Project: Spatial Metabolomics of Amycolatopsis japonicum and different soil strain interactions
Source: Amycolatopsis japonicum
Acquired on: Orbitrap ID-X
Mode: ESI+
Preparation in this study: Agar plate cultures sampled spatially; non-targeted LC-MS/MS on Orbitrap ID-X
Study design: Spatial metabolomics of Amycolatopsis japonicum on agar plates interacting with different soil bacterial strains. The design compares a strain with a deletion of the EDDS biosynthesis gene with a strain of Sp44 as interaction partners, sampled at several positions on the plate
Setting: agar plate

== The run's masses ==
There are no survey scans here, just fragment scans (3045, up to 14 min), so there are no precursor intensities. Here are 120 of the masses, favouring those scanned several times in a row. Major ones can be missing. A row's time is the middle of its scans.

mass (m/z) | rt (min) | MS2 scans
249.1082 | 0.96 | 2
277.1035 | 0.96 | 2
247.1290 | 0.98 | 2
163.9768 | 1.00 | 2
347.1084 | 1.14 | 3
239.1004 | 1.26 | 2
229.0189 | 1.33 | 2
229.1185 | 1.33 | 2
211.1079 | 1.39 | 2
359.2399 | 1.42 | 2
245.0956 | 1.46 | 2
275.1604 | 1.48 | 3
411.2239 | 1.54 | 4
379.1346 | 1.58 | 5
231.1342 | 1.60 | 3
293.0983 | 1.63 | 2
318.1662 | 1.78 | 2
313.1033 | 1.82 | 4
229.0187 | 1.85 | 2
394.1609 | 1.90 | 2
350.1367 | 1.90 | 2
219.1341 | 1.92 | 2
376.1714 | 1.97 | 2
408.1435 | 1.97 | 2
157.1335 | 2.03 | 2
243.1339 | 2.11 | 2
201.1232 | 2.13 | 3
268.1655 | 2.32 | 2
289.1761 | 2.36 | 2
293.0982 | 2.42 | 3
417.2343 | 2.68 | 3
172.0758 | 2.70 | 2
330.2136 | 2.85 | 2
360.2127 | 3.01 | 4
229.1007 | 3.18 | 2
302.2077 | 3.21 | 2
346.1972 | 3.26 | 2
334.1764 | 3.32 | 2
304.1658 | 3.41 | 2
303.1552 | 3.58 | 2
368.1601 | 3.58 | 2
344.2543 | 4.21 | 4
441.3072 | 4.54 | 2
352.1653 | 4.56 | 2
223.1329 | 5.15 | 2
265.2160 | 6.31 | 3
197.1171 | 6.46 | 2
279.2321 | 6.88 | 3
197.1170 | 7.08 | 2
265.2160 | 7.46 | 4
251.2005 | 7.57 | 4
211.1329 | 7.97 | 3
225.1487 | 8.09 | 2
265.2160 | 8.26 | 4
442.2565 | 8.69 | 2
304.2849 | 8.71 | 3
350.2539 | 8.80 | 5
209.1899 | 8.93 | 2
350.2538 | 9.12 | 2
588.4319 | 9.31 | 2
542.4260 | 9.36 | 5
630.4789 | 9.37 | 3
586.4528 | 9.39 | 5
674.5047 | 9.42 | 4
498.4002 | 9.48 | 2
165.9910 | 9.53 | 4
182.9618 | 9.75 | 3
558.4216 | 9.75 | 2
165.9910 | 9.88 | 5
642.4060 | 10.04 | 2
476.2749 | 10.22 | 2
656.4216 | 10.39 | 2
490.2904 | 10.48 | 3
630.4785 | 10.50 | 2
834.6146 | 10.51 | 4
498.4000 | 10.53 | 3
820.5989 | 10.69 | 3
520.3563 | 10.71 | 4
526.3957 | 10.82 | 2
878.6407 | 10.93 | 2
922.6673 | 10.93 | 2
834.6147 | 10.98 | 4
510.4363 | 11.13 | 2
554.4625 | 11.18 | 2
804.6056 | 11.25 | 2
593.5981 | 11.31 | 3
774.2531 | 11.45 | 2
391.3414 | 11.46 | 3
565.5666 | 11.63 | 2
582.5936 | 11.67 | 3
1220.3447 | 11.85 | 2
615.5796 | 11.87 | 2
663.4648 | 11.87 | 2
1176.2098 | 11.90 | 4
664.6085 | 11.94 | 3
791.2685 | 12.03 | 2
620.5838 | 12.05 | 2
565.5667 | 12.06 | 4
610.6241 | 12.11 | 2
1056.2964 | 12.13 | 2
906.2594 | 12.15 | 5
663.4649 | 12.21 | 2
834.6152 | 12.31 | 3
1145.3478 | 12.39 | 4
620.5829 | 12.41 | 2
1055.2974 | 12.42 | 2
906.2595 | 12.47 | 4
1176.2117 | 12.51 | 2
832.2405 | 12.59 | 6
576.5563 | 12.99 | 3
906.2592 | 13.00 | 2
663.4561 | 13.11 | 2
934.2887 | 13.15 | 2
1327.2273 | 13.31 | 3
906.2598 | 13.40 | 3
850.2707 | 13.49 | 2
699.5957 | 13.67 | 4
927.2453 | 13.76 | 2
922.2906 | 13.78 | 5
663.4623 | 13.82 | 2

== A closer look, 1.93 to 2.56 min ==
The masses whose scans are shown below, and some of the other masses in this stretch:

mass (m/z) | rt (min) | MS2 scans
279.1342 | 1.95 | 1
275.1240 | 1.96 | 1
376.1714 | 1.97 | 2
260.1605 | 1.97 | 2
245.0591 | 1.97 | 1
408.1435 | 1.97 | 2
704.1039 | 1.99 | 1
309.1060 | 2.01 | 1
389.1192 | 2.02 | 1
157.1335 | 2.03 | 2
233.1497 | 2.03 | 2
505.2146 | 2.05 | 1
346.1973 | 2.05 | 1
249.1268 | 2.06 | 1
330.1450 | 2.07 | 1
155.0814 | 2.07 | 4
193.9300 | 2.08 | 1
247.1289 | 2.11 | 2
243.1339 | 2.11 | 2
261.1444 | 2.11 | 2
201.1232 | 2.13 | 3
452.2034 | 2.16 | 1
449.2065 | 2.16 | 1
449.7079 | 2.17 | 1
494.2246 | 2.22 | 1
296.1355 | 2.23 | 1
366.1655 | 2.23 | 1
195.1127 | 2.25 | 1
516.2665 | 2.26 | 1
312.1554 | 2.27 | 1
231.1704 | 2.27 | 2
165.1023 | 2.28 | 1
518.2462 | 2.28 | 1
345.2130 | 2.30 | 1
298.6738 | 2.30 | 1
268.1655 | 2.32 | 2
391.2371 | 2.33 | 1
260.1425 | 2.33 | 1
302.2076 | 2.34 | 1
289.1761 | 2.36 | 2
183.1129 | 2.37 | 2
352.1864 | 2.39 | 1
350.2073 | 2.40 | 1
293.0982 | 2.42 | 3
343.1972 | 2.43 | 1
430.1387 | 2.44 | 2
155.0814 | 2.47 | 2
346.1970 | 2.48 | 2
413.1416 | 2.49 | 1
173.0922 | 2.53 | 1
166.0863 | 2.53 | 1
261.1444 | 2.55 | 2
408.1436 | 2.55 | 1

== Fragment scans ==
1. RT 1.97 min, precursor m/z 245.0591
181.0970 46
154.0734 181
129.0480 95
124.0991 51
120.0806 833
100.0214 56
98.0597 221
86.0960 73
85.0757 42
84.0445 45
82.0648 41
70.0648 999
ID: Ranked ion formulas (unconfirmed): C9H13N2O4S+, score 0.88. Top candidate: [M+H]+ of C9H12N2O4S. Under C9H13N2O4S+: assigned ions: 181.0970 C9H13N2O2+, 129.0480 C5H9N2S+, 120.0806 C8H10N+, 100.0214 C4H6NS+, 98.0597 C5H8NO+, 85.0757 C4H9N2+, 84.0445 C4H6NO+, 82.0648 C5H8N+, 70.0648 C4H8N+.

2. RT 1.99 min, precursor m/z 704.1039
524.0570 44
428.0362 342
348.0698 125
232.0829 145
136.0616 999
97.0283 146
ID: Small ions: 136.0616 C5H6N5+, 97.0283 C5H5O2+. Possible markers: 136.0616 (protonated adenine).

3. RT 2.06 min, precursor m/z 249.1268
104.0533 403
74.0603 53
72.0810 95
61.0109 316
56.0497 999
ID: [M+H]+ of C10H20N2O3S; a weak lead is met-val, CSCCC(N)C(=O)NC(C(=O)O)C(C)C or something close to it. Estimated probability 0.62.
Peak assignments:
  56.0497: C3H6N+
  61.0109: C2H5S+
  72.0810: C4H10N+
  74.0603: C3H8NO+
  104.0533: C4H10NS+

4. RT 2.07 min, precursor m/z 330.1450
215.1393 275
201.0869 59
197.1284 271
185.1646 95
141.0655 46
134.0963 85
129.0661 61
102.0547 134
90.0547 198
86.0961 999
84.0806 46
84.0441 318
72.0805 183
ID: Tentative composition C17H20N3O4+. Estimated probability 0.51.
Peak assignments:
  72.0805: C4H10N+
  84.0441: C4H6NO+
  84.0806: C5H10N+
  86.0961: C5H12N+
  90.0547: C3H8NO2+
  102.0547: C4H8NO2+
  129.0661: C5H9N2O2+
  134.0963: C9H12N+
  141.0655: C6H9N2O2+
  201.0869: C8H13N2O4+

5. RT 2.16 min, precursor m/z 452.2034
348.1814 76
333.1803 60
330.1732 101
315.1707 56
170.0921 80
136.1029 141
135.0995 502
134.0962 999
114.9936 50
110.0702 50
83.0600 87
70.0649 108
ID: Small ions: 170.0921 C7H12N3O2+, 134.0962 C9H12N+, 83.0600 C4H7N2+, 70.0649 C4H8N+.

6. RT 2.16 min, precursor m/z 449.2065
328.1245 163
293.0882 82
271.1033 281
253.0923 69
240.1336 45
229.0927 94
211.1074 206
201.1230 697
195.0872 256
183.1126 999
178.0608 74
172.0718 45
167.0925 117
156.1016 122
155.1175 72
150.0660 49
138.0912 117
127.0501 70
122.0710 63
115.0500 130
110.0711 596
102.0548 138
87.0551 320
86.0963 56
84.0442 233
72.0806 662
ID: C18H33N4O7S+; most likely C18H32N4O7S as [M+H]+. No structure assigned. Estimated probability 0.71.
Peak assignments:
  72.0806: C4H10N+
  84.0442: C4H6NO+
  86.0963: C5H12N+
  87.0551: C3H7N2O+
  102.0548: C4H8NO2+
  110.0711: C5H8N3+
  115.0500: C4H7N2O2+
  122.0710: C6H8N3+
  127.0501: C5H7N2O2+
  138.0912: C8H12NO+
  150.0660: C7H8N3O+
  155.1175: C8H15N2O+
  156.1016: C8H14NO2+
  167.0925: C7H11N4O+
  172.0718: C6H10N3O3+
  178.0608: C8H8N3O2+
  183.1126: C9H15N2O2+
  195.0872: C8H11N4O2+
  201.1230: C9H17N2O3+
  211.1074: C10H15N2O3+
  229.0927: C8H13N4O4+
  240.1336: C11H18N3O3+
  253.0923: C10H13N4O4+
  271.1033: C10H15N4O5+

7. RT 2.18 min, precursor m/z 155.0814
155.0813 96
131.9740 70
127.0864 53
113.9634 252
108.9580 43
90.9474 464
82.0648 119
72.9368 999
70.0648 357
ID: Tentative composition C7H11N2O2+. Much of the strong signal is not assigned to this ion.

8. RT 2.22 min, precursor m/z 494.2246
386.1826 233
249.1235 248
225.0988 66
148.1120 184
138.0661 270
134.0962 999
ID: Small ions: 148.1120 C10H14N+, 138.0661 C6H8N3O+, 134.0962 C9H12N+. Ranked ion formulas (unconfirmed): C22H32N5O8+, score 0.15.

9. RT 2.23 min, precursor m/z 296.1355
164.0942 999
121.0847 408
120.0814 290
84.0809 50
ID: C12H18N5O4+; most likely C12H17N5O4 as [M+H]+. No structure assigned. Estimated probability 0.96.
Peak assignments:
  84.0809: C5H10N+
  120.0814: C8H10N+
  164.0942: C9H12N2O+•
Possible structures for C12H17N5O4 [M+H]+ (probability):
  N6,N6-Dimethyladenosine, CN(C)c1ncnc2c1ncn2C1OC(CO)C(O)C1O, p=16%
  n6-ethyladenosine, CCNc1ncnc2c1ncn2C1OC(CO)C(O)C1O, p=3%
  something else, p=81%

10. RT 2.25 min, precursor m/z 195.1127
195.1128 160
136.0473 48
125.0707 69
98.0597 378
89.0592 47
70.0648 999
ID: [M+H]+ of C10H14N2O2; a weak lead is O=C1C2CCCN2C(=O)C2CCCN12 or something close to it. Estimated probability 0.66.
Peak assignments:
  70.0648: C4H8N+
  98.0597: C5H8NO+
  125.0707: C6H9N2O+
  195.1128: C10H15N2O2+ (precursor)

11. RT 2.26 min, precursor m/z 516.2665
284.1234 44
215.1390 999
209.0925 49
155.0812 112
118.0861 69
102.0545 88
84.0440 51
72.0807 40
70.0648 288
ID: Small ions: 155.0812 C7H11N2O2+, 118.0861 C5H12NO2+, 102.0545 C4H8NO2+, 84.0440 C4H6NO+, 70.0648 C4H8N+. Possible markers: 70.0648 (proline immonium).

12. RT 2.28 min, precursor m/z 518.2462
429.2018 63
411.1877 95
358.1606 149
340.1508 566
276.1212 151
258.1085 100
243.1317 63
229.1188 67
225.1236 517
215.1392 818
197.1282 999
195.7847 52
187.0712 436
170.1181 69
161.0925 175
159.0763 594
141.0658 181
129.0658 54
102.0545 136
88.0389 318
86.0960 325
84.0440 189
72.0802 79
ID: Tentative composition C21H36N5O10+. Estimated probability 0.69.
Peak assignments:
  72.0802: C4H10N+
  84.0440: C4H6NO+
  86.0960: C5H12N+
  88.0389: C3H6NO2+
  102.0545: C4H8NO2+
  129.0658: C5H9N2O2+
  141.0658: C6H9N2O2+
  159.0763: C6H11N2O3+
  161.0925: C6H13N2O3+
  170.1181: C9H16NO2+
  187.0712: C7H11N2O4+
  197.1282: C10H17N2O2+
  215.1392: C10H19N2O3+
  225.1236: C11H17N2O3+
  229.1188: C10H17N2O4+
  258.1085: C10H16N3O5+
  276.1212: C13H16N4O3+•
  358.1606: C15H24N3O7+
  411.1877: C18H27N4O7+

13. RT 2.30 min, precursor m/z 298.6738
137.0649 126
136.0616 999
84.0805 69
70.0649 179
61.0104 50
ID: Small ions: 84.0805 C5H10N+, 70.0649 C4H8N+. Possible markers: 70.0649 (proline immonium).

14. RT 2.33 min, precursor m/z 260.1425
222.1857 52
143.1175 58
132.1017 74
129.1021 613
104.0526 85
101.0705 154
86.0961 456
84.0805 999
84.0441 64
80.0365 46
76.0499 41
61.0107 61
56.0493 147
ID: Ranked ion formulas (unconfirmed): C11H22N3O2S+, score 0.74. Top candidate: [M+H]+ of C11H21N3O2S. Under C11H22N3O2S+: peaks explained: 143.1175 C7H15N2O+, 132.1017 C6H14NO2+, 129.1021 C6H13N2O+, 104.0526 C4H10NS+, 101.0705 C4H9N2O+, 86.0961 C5H12N+, 84.0805 C5H10N+, 84.0441 C4H6NO+, 61.0107 C2H5S+, 56.0493 C3H6N+.

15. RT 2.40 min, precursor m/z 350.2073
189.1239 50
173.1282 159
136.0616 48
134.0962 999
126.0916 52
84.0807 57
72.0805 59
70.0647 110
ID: Tentative composition C18H28N3O4+. Estimated probability 0.69.
Peak assignments:
  70.0647: C4H8N+
  72.0805: C4H10N+
  84.0807: C5H10N+
  126.0916: C7H12NO+
  134.0962: C9H12N+
  173.1282: C8H17N2O2+
  189.1239: C8H17N2O3+

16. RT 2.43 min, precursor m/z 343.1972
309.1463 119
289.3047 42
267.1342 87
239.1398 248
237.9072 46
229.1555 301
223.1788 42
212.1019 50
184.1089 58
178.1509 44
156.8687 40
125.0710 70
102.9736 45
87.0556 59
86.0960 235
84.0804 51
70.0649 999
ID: [M+H]+ of C15H26N4O5; a weak lead is Asn-Pro-Ile, CCC(C)C(NC(=O)C1CCCN1C(=O)C(N)CC(N)=O)C(=O)O or something close to it. Estimated probability 0.52.
Peak assignments:
  70.0649: C4H8N+
  84.0804: C5H10N+
  86.0960: C5H12N+
  87.0556: C3H7N2O+
  125.0710: C6H9N2O+
  212.1019: C9H14N3O3+
  267.1342: C13H19N2O4+
Possible structures for C15H26N4O5 [M+H]+ (probability):
  Asn-Pro-Ile, CCC(C)C(NC(=O)C1CCCN1C(=O)C(N)CC(N)=O)C(=O)O, p=13%
  Asn-Pro-Leu, CC(C)CC(NC(=O)C1CCCN1C(=O)C(N)CC(N)=O)C(=O)O, p=8%
  something else, p=79%

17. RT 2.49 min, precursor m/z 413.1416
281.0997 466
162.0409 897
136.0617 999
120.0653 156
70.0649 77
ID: [M+H]+ of C15H20N6O8, probably N6-Threonylcarbamoyladenosine, CC(O)C(NC(=O)Nc1ncnc2c1ncn2C1OC(CO)C(O)C1O)C(=O)O. Estimated probability 0.76.
Peak assignments:
  70.0649: C4H8N+
  120.0653: C4H10NO3+ (*NC(C(=O)O)C(C)O)
  136.0617: C5H6N5+ protonated adenine
  162.0409: C6H4N5O+
Possible structures for C15H20N6O8 [M+H]+ (probability):
  N6-Threonylcarbamoyladenosine, CC(O)C(NC(=O)Nc1ncnc2c1ncn2C1OC(CO)C(O)C1O)C(=O)O, p=76%
  something else, p=24%

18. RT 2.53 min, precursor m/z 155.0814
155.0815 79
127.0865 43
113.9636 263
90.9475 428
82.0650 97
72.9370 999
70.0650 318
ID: Tentative composition C7H11N2O2+. Much of the strong signal is not assigned to this ion.

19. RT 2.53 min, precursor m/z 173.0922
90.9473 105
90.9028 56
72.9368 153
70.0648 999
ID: Tentative composition C7H13N2O3+. Another ion of the same compound would help confirm this. Estimated probability 0.77.
Peak assignments:
  70.0648: C4H8N+

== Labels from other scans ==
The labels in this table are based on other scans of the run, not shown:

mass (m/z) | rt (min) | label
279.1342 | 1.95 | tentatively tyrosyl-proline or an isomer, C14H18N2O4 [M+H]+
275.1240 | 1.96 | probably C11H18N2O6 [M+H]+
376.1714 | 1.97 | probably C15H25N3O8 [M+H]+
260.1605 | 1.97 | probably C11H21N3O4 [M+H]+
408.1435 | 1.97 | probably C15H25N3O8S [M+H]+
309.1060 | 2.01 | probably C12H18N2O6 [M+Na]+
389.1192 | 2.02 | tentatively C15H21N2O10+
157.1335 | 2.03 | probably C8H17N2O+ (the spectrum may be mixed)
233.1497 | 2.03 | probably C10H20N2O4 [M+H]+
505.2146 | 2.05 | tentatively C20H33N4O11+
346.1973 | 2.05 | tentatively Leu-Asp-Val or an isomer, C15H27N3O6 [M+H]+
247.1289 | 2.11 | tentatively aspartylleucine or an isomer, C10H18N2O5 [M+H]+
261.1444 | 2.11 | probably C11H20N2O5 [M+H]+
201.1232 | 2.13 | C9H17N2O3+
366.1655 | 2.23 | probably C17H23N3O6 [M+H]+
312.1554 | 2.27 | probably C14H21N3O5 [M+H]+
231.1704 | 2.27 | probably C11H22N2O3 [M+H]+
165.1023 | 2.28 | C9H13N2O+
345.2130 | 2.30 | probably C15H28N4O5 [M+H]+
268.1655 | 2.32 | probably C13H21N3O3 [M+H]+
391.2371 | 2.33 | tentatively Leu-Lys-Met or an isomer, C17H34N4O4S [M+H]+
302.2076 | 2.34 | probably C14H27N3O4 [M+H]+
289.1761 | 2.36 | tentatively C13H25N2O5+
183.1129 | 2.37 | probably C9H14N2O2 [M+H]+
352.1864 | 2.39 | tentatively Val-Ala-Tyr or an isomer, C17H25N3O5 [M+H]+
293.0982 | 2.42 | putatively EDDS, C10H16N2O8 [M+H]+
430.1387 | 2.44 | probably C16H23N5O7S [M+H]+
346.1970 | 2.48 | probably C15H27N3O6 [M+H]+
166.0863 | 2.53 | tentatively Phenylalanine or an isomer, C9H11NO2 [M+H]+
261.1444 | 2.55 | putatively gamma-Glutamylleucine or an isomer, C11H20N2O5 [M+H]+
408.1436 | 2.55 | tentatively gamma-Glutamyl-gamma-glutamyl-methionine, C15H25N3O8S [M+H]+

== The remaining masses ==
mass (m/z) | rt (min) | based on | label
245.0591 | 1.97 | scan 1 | unlabelled
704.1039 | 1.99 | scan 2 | unlabelled
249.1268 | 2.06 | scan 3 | tentatively met-val or an isomer, C10H20N2O3S [M+H]+
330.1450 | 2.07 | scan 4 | tentatively C17H20N3O4+
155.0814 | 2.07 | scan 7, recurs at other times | tentatively C7H11N2O2+ (the spectrum may be mixed) (perhaps background, or a peak's tail)
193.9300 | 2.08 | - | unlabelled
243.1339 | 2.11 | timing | probably [M+H-H2O]+ of the molecule that gives 261.1444 (C11H20N2O5)
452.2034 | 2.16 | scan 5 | unlabelled
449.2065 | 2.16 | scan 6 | probably C18H32N4O7S [M+H]+
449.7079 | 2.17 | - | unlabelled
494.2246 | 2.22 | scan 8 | unlabelled
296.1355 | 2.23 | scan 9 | probably C12H17N5O4 [M+H]+
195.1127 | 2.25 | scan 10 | tentatively O=C1C2CCCN2C(=O)C2CCCN12 or an isomer, C10H14N2O2 [M+H]+
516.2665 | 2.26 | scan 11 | unlabelled
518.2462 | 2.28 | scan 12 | tentatively C21H36N5O10+
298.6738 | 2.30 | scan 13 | unlabelled
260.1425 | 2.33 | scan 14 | unlabelled
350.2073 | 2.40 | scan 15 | tentatively C18H28N3O4+
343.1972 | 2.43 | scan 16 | tentatively Asn-Pro-Ile or an isomer, C15H26N4O5 [M+H]+
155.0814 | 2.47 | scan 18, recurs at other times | tentatively C7H11N2O2+ (the spectrum may be mixed) (perhaps background, or a peak's tail)
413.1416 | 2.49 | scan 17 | likely N6-Threonylcarbamoyladenosine, C15H20N6O8 [M+H]+
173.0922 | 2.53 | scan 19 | tentatively C7H13N2O3+

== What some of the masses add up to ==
- At 2.11 min, 2 masses probably come from one molecule, C11H20N2O5: 261.1444 [M+H]+ and 243.1339 [M+H-H2O]+.